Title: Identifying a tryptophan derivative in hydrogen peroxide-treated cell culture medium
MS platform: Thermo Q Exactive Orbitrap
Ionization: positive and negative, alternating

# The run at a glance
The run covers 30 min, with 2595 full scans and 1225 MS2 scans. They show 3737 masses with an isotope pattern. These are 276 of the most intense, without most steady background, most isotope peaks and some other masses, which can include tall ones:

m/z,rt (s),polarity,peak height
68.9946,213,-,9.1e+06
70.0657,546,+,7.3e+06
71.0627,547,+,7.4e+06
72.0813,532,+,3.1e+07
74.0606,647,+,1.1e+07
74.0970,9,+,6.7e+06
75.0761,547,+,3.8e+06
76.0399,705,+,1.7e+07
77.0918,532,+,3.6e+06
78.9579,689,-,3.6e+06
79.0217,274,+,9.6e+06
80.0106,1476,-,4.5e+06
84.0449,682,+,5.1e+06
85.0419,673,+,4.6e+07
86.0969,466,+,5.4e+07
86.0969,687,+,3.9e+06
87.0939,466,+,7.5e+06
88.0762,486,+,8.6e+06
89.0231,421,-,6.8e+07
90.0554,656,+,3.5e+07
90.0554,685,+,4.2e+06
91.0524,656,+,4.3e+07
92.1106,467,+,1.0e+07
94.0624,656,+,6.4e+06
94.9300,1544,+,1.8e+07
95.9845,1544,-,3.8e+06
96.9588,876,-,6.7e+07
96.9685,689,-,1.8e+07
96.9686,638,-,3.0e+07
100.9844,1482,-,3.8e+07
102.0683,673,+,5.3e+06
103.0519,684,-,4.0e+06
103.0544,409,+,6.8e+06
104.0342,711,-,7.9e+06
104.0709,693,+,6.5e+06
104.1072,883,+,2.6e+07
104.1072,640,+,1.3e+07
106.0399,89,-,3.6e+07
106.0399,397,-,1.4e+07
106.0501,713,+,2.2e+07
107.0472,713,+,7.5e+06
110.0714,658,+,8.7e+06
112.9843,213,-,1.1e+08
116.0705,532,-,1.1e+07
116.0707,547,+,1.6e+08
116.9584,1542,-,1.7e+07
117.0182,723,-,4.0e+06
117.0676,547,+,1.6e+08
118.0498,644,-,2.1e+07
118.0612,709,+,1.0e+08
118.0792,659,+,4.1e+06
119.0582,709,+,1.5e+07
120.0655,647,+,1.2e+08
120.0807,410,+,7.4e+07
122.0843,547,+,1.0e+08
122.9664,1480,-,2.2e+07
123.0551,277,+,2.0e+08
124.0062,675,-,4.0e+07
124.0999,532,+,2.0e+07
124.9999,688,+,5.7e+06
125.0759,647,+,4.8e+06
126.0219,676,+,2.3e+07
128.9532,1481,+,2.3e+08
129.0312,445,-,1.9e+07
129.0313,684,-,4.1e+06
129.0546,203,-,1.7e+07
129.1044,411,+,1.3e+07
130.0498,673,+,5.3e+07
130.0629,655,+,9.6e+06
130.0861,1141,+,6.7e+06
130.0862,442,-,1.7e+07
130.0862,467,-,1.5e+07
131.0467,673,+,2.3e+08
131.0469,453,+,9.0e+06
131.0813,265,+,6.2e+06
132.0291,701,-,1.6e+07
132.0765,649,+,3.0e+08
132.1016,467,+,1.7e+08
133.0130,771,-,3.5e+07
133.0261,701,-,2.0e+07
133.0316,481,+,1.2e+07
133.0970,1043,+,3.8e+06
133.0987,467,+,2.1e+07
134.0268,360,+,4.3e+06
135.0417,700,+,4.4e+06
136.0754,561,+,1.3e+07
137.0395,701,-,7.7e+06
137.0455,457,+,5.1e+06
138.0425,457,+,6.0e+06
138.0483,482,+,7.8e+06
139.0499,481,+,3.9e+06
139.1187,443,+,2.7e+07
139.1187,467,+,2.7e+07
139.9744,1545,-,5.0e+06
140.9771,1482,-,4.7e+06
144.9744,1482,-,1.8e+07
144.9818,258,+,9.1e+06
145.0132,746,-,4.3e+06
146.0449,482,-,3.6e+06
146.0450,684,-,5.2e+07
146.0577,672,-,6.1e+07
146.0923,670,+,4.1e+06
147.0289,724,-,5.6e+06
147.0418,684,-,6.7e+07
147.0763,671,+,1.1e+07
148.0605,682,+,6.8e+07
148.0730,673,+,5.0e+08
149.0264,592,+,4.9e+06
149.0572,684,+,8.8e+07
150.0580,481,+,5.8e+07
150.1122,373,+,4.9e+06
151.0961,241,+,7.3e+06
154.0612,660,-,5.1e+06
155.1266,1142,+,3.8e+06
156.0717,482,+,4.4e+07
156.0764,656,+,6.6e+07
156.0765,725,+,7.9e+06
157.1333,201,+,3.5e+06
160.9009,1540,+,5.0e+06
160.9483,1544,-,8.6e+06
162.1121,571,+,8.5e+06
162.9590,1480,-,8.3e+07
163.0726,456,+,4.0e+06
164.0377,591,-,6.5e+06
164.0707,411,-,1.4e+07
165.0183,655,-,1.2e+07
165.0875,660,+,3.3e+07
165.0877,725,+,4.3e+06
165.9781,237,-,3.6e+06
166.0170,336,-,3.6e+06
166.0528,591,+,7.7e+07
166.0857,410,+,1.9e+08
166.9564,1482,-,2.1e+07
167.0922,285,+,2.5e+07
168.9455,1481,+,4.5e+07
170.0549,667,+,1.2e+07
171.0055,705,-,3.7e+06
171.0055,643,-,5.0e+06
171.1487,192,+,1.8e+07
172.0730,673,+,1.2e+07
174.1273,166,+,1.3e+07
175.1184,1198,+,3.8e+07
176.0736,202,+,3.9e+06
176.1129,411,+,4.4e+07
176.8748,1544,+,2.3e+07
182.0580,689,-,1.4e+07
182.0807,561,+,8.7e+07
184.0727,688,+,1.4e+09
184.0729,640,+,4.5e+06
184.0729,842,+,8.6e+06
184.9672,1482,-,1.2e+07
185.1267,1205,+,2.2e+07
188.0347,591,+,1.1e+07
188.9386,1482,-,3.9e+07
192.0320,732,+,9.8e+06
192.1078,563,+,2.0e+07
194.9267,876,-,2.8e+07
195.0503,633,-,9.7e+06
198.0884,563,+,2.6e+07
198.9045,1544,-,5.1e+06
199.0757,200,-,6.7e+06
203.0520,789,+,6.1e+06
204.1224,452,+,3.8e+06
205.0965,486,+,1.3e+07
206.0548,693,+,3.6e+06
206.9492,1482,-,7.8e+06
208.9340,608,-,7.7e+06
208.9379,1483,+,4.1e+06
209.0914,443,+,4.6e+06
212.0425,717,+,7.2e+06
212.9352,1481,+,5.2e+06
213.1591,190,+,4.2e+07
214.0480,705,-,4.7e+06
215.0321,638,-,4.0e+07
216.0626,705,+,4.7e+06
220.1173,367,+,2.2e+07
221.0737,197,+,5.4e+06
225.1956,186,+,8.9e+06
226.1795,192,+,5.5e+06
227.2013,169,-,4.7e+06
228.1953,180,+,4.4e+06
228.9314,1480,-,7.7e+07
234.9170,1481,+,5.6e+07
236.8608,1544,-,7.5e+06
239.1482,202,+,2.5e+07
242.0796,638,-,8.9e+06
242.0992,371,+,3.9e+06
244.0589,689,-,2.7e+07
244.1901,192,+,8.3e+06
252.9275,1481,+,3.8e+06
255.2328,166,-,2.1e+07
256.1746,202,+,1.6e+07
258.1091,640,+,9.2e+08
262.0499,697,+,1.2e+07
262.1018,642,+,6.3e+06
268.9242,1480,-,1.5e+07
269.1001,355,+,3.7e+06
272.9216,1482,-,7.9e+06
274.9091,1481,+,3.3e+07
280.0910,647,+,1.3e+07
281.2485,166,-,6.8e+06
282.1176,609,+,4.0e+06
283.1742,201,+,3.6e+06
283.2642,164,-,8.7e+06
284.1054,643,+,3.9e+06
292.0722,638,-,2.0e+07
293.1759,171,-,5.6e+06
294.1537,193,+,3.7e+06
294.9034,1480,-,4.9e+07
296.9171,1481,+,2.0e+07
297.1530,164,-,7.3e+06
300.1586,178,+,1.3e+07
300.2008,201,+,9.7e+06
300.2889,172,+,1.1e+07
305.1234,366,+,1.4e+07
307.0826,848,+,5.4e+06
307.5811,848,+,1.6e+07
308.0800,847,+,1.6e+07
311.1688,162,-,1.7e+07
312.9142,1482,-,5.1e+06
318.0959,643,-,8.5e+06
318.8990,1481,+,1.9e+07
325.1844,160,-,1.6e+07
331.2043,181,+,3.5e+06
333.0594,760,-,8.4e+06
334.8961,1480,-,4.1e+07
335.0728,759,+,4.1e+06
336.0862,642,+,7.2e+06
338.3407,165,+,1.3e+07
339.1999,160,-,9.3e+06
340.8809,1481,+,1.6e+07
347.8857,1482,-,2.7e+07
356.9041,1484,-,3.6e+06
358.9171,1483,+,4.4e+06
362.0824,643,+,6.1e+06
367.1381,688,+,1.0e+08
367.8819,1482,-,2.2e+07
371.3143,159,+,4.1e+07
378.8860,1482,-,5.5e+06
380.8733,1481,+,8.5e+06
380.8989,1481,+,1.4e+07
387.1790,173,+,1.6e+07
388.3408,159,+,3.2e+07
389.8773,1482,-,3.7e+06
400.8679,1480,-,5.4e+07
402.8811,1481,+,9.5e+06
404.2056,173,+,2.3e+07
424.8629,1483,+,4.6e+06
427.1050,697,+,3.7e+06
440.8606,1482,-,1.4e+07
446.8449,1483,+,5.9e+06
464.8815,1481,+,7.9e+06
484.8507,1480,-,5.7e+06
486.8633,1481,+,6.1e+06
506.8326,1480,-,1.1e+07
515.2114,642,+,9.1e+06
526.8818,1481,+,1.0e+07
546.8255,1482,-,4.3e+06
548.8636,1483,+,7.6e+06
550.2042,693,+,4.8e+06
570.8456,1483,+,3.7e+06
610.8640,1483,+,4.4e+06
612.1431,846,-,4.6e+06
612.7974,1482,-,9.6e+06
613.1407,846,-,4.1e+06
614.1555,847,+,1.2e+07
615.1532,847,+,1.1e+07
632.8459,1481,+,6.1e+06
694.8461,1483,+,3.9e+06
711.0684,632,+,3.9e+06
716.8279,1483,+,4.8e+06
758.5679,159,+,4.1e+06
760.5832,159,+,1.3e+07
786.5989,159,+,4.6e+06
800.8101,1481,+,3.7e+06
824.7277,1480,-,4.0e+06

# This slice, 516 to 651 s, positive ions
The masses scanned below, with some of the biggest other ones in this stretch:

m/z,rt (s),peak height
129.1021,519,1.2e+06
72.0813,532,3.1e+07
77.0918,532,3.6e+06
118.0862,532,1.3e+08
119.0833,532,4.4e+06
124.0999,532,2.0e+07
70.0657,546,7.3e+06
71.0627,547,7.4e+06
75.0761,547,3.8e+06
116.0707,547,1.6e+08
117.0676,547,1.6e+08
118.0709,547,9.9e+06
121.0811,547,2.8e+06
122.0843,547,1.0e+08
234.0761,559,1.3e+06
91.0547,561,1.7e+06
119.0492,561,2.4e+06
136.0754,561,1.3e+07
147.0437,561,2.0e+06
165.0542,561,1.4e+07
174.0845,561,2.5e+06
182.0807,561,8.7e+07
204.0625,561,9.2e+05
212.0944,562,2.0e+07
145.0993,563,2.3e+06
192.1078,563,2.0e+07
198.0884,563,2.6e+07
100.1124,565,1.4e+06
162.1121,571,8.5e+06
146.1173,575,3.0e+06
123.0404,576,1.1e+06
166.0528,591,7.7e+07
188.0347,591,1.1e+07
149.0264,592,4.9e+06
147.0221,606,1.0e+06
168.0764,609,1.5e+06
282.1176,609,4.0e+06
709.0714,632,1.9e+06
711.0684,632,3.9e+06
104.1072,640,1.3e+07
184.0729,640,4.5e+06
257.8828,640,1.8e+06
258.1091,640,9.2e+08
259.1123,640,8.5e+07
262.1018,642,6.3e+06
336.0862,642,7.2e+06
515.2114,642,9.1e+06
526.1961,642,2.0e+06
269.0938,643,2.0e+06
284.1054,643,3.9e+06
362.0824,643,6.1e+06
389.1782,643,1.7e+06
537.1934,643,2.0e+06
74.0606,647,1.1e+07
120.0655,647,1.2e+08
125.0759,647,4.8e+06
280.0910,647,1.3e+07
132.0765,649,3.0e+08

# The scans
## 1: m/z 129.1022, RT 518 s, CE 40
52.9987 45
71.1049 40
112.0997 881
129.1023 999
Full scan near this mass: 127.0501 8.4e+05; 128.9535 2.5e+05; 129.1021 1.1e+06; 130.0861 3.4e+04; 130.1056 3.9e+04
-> Ion formula C6H13N2O+; adduct and structure open. Confidence 0.94.

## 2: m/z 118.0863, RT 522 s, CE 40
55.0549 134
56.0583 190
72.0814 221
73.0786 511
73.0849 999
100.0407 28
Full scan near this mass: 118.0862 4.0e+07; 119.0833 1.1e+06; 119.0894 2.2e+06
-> Ion formula C5H12NO2+; adduct and structure open. Much of the strong signal is not assigned to this ion.

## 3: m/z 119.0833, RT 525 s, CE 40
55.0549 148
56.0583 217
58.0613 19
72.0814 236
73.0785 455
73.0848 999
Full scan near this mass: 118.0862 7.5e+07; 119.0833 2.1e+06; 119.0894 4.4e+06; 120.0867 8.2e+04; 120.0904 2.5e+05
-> Mass differences fit CH2O2 to 73.0785. No formula scored well. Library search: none. The spectrum may be mixed.

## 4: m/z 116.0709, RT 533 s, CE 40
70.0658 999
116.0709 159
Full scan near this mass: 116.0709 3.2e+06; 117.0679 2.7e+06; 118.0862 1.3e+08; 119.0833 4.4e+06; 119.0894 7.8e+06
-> [M+H]+ of C5H9NO2; best candidate, uncertain: Proline, O=C(O)C1CCCN1. A better scan would help confirm this. Confidence 0.68.
Peaks:
  116.0709 = precursor
  70.0658 = C4H8N+
Structure candidates for C5H9NO2 [M+H]+, most likely first:
  Proline, O=C(O)C1CCCN1: 0.68
  Allylglycine, C=CCC(N)C(=O)O: 0.04
  none of these: 0.28

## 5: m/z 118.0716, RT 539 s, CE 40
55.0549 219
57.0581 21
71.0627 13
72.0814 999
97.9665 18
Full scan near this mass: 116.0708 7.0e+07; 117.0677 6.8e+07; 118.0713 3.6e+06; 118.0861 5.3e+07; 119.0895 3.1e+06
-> No formula scored well. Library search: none. The spectrum may be mixed.

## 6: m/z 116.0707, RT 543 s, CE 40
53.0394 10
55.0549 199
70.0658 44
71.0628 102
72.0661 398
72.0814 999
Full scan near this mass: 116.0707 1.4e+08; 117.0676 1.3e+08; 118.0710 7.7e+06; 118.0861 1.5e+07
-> Ion formula C5H10NO2+; adduct and structure open. Confidence 1.00.
Peaks:
  72.0814 = C4H10N+
  70.0658 = C4H8N+
  55.0549 = C4H7+

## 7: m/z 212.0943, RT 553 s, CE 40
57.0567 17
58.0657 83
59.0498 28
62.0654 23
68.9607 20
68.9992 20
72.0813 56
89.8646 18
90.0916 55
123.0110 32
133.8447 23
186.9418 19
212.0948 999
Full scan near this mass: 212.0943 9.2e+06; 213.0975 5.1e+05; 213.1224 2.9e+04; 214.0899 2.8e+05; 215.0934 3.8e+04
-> Tentative composition C7H18NO4S+. Confidence 0.67.
Peaks:
  212.0948 = precursor
  123.0110 = C3H7O3S+
  90.0916 = C4H12NO+
  72.0813 = C4H10N+
  59.0498 = C3H7O+
  58.0657 = C3H8N+
Structure candidates for C7H17NO4S [M+H]+, most likely first:
  C[N+](C)(CCO)CCCS(=O)(=O)[O-]: 0.26
  none of these: 0.74

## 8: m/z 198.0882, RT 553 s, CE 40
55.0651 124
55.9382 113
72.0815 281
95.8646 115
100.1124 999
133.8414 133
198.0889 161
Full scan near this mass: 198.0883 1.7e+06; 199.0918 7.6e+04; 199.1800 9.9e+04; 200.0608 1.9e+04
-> Tentative composition C6H17NO4P+. Confidence 0.63. Class: Organic phosphoric acids and derivatives.
Peaks:
  198.0889 = precursor
  100.1124 = C6H14N+
  72.0815 = C4H10N+

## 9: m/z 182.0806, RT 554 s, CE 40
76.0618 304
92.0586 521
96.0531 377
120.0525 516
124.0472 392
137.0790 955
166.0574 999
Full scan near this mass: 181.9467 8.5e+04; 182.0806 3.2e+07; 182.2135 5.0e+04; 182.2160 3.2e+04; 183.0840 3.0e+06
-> Ion formula C9H12NO3+; adduct and structure open. A better scan would help confirm this. Much of the strong signal is not assigned to this ion.

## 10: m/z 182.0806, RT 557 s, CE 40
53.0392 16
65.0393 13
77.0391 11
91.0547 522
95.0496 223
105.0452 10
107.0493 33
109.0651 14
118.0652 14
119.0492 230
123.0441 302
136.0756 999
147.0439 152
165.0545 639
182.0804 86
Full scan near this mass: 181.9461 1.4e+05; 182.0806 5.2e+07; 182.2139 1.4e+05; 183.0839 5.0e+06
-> C9H11NO3, seen as [M+H]+. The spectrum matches Tyrosine, NC(Cc1ccc(O)cc1)C(=O)O (MSI level 2).
Peaks:
  182.0804 = precursor
  165.0545 = C9H9O3+
  147.0439 = C9H7O2+
  136.0756 = C8H10NO+
  123.0441 = C7H7O2+
  119.0492 = C8H7O+
  118.0652 = C8H8N+
  109.0651 = C7H9O+
  107.0493 = C7H7O+
  95.0496 = C6H7O+
  91.0547 = C7H7+
  65.0393 = C5H5+
  53.0392 = C4H5+

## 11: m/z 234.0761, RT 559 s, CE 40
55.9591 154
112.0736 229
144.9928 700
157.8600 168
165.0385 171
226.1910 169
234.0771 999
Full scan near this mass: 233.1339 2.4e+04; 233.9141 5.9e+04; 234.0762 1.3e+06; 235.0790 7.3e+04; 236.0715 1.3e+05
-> C7H17NNaO4S+; most likely C7H17NO4S as [M+Na]+. No structure assigned. Confidence 0.84.
Peaks:
  234.0771 = precursor
  144.9928 = C3H6NaO3S+
  112.0736 = C4H11NNaO+
Structure candidates for C7H17NO4S [M+Na]+, most likely first:
  C[N+](C)(CCO)CCCS(=O)(=O)[O-]: 0.25
  CCN(CCO)CCCS(=O)(=O)O (in silico): 0.05
  3-[2-hydroxypropyl(methyl)amino]propane-1-sulfonic acid, CC(O)CN(C)CCCS(=O)(=O)O: 0.04
  3-[3-hydroxypropyl(methyl)amino]propane-1-sulfonic acid, CN(CCCO)CCCS(=O)(=O)O: 0.04
  none of these: 0.62

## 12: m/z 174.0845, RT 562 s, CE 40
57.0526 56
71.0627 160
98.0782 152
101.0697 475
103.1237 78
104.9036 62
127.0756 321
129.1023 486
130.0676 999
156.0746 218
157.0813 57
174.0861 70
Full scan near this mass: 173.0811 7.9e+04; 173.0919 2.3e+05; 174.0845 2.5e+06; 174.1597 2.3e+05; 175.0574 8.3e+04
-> Mass differences fit H2O to 156.0746. No formula scored well. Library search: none.

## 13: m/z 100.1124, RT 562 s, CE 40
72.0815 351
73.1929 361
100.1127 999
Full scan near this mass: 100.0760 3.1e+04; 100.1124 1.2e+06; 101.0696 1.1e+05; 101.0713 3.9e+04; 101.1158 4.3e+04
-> Elutes with scan 8, whose fragments include this mass, so it may be a piece broken off in the ion source. From this scan alone: Ion formula C6H14N+; adduct and structure open. Possibly formed in the source.

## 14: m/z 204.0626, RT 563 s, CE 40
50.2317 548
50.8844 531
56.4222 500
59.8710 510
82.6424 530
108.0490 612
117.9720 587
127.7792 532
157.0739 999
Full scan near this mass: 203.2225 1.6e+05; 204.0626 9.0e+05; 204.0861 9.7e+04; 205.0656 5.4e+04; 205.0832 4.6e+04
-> Comes out with scan 10, and the two masses fit one molecule, C9H11NO3, as [M+H]+ there and [M+Na]+ here. So this ion is probably C9H11NNaO3+.

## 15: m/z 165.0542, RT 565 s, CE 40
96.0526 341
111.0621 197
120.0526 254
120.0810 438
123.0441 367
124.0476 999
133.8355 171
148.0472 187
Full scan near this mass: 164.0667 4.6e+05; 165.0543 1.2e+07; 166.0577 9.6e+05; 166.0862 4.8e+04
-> Elutes with scan 10, and together they fit one molecule, C9H11NO3, as [M+H]+ there and [M+H-NH3]+ here. From this scan alone: Mass differences fit C2H2O to 123.0441. No formula scored well. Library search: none.

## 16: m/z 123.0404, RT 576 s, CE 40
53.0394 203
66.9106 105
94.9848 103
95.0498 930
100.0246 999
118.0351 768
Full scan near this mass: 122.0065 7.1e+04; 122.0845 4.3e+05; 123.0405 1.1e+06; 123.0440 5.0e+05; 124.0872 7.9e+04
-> No formula scored well. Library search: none.

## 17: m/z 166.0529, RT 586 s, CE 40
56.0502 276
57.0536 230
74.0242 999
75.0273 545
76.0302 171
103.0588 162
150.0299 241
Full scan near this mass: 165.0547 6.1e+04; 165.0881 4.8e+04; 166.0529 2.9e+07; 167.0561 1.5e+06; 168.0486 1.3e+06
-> Likely Methionine sulfoxide, C[S+]([O-])CCC(N)C(=O)O (C5H11NO3S, [M+H]+). Confidence 0.71. Class: Carboxylic acids and derivatives.
Peaks:
  75.0273 = C3H7S+
  74.0242 = C2H4NO2+
  56.0502 = C3H6N+
Structure candidates for C5H11NO3S [M+H]+, most likely first:
  Methionine sulfoxide, C[S+]([O-])CCC(N)C(=O)O: 0.71
  none of these: 0.29

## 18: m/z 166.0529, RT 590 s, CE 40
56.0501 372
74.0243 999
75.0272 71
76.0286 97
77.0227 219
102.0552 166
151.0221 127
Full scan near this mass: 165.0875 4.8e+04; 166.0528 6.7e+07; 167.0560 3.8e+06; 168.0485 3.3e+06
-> Likely Methionine sulfoxide, C[S+]([O-])CCC(N)C(=O)O (C5H11NO3S, [M+H]+). Confidence 0.79.
Peaks:
  102.0552 = C4H8NO2+ from *CCC(N)C(=O)O
  77.0227 = C2H5O3+
  74.0243 = C2H4NO2+
  56.0501 = C3H6N+
Structure candidates for C5H11NO3S [M+H]+, most likely first:
  Methionine sulfoxide, C[S+]([O-])CCC(N)C(=O)O: 0.79
  none of these: 0.21

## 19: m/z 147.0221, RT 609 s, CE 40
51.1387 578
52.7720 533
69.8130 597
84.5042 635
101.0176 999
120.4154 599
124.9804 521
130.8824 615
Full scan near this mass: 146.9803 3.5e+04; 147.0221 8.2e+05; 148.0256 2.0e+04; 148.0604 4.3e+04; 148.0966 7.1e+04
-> C4H7N2O2S+; most likely C4H6N2O2S as [M+H]+. No structure assigned. Much of the strong signal is not assigned to this ion.

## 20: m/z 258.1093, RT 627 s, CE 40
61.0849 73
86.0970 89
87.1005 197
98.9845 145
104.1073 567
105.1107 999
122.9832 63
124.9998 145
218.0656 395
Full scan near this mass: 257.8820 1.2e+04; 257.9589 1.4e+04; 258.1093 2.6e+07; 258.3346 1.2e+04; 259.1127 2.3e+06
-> Ion formula C8H21NO6P+; adduct and structure open. Much of the strong signal is not assigned to this ion.

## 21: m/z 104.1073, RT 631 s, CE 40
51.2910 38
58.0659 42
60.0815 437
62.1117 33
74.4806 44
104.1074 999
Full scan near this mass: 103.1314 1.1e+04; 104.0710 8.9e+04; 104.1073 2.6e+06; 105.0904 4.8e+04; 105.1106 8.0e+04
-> Appears at about the same time as scan 20, whose fragments include this mass, so it may be a piece broken off in the ion source. Going by this scan only: Tentative composition C5H14NO+. Confidence 0.70.
Peaks:
  104.1074 = precursor
  60.0815 = C3H10N+
  58.0659 = C3H8N+

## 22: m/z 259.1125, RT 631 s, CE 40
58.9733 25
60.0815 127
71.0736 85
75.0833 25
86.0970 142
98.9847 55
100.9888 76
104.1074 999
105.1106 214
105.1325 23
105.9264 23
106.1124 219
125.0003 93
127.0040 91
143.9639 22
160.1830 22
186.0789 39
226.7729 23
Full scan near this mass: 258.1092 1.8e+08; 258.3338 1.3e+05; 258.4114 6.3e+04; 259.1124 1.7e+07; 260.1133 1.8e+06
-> Ion formula C8H21NO6P+; adduct and structure open. What was isolated is the M+1 isotope of that ion. Confidence 0.96.

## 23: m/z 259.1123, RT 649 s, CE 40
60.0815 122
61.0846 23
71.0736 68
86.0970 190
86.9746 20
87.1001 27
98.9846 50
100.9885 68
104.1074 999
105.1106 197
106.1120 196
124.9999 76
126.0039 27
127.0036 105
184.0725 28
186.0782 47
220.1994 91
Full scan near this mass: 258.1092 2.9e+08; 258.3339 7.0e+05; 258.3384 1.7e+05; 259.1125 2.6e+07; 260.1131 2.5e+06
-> Ion formula C8H21NO6P+; adduct and structure open. What was isolated is the M+1 isotope of that ion. Confidence 0.96.

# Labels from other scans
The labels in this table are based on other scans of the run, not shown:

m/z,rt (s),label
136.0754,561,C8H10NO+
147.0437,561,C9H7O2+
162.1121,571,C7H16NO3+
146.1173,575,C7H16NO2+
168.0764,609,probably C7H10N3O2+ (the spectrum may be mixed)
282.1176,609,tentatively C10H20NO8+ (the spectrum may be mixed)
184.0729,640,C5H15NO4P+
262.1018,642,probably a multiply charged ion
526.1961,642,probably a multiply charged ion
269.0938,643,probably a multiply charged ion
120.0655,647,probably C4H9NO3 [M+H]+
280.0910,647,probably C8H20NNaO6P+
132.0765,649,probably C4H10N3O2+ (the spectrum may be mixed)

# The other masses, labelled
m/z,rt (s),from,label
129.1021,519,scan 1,C6H13N2O+
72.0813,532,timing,probably an in-source fragment of the molecule that gives 118.0862 (C5H12NO2+)
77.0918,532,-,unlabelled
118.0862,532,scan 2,probably C5H12NO2+ (the spectrum may be mixed)
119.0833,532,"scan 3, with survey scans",probably an isotope peak of 118.0862
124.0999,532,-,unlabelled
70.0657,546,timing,probably an in-source fragment of the molecule that gives 116.0707 (tentatively Proline)
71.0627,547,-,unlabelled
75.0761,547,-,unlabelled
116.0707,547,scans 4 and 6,"tentatively Proline, C5H9NO2 [M+H]+"
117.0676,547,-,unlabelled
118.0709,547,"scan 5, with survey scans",probably an isotope peak of 117.0676
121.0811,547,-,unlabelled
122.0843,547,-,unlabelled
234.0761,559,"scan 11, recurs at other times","probably C7H17NO4S [M+Na]+ (perhaps background, or a peak's tail)"
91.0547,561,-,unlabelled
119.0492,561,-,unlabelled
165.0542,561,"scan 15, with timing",probably [M+H-NH3]+ of the molecule that gives 182.0807 (putatively Tyrosine)
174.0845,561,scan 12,unlabelled
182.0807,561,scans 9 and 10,"putatively Tyrosine, C9H11NO3 [M+H]+"
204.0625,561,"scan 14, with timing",probably [M+Na]+ of the molecule that gives 182.0807 (putatively Tyrosine)
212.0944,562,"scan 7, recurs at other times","tentatively C7H18NO4S+ (perhaps background, or a peak's tail)"
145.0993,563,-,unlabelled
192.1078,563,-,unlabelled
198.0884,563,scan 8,tentatively C6H17NO4P+
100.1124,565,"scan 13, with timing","C6H14N+, probably an in-source fragment of the molecule that gives 198.0884 (tentatively C6H17NO4P+)"
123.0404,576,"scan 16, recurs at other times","unlabelled (perhaps background, or a peak's tail)"
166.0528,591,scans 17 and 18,"likely Methionine sulfoxide, C5H11NO3S [M+H]+"
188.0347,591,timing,probably [M+Na]+ of the molecule that gives 166.0528 (likely Methionine sulfoxide)
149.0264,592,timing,probably [M+H-NH3]+ of the molecule that gives 166.0528 (likely Methionine sulfoxide)
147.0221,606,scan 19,probably C4H6N2O2S [M+H]+ (the spectrum may be mixed)
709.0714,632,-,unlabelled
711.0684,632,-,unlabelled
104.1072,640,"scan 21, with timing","C5H14NO+, probably an in-source fragment of the molecule that gives 258.1091 (C8H20NO6P)"
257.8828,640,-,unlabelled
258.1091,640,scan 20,"probably C8H21NO6P+ (the spectrum may be mixed), which with 515.2114, 537.1934 and 104.1072 fits [M+H]+ of C8H20NO6P"
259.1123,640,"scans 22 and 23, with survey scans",probably an isotope peak of 258.1091
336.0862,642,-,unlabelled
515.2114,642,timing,probably [2M+H]+ of the molecule that gives 258.1091 (C8H20NO6P)
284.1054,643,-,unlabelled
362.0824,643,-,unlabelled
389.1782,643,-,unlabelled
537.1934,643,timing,probably [2M+Na]+ of the molecule that gives 258.1091 (C8H20NO6P)
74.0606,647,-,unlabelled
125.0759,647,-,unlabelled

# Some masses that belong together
- At 547 s, 2 masses probably come from one molecule, tentatively Proline (C5H9NO2): 116.0707 [M+H]+ and 70.0657 fragment.
- At 561 s, 3 masses probably come from one molecule, putatively Tyrosine (C9H11NO3): 182.0807 [M+H]+, 204.0625 [M+Na]+ and 165.0542 [M+H-NH3]+.
- At 591 s, 3 masses probably come from one molecule, likely Methionine sulfoxide (C5H11NO3S): 166.0528 [M+H]+, 188.0347 [M+Na]+ and 149.0264 [M+H-NH3]+.
- At 640 s, 4 masses probably come from one molecule, C8H20NO6P: 258.1091 [M+H]+, 515.2114 [2M+H]+, 537.1934 [2M+Na]+ and 104.1072 fragment.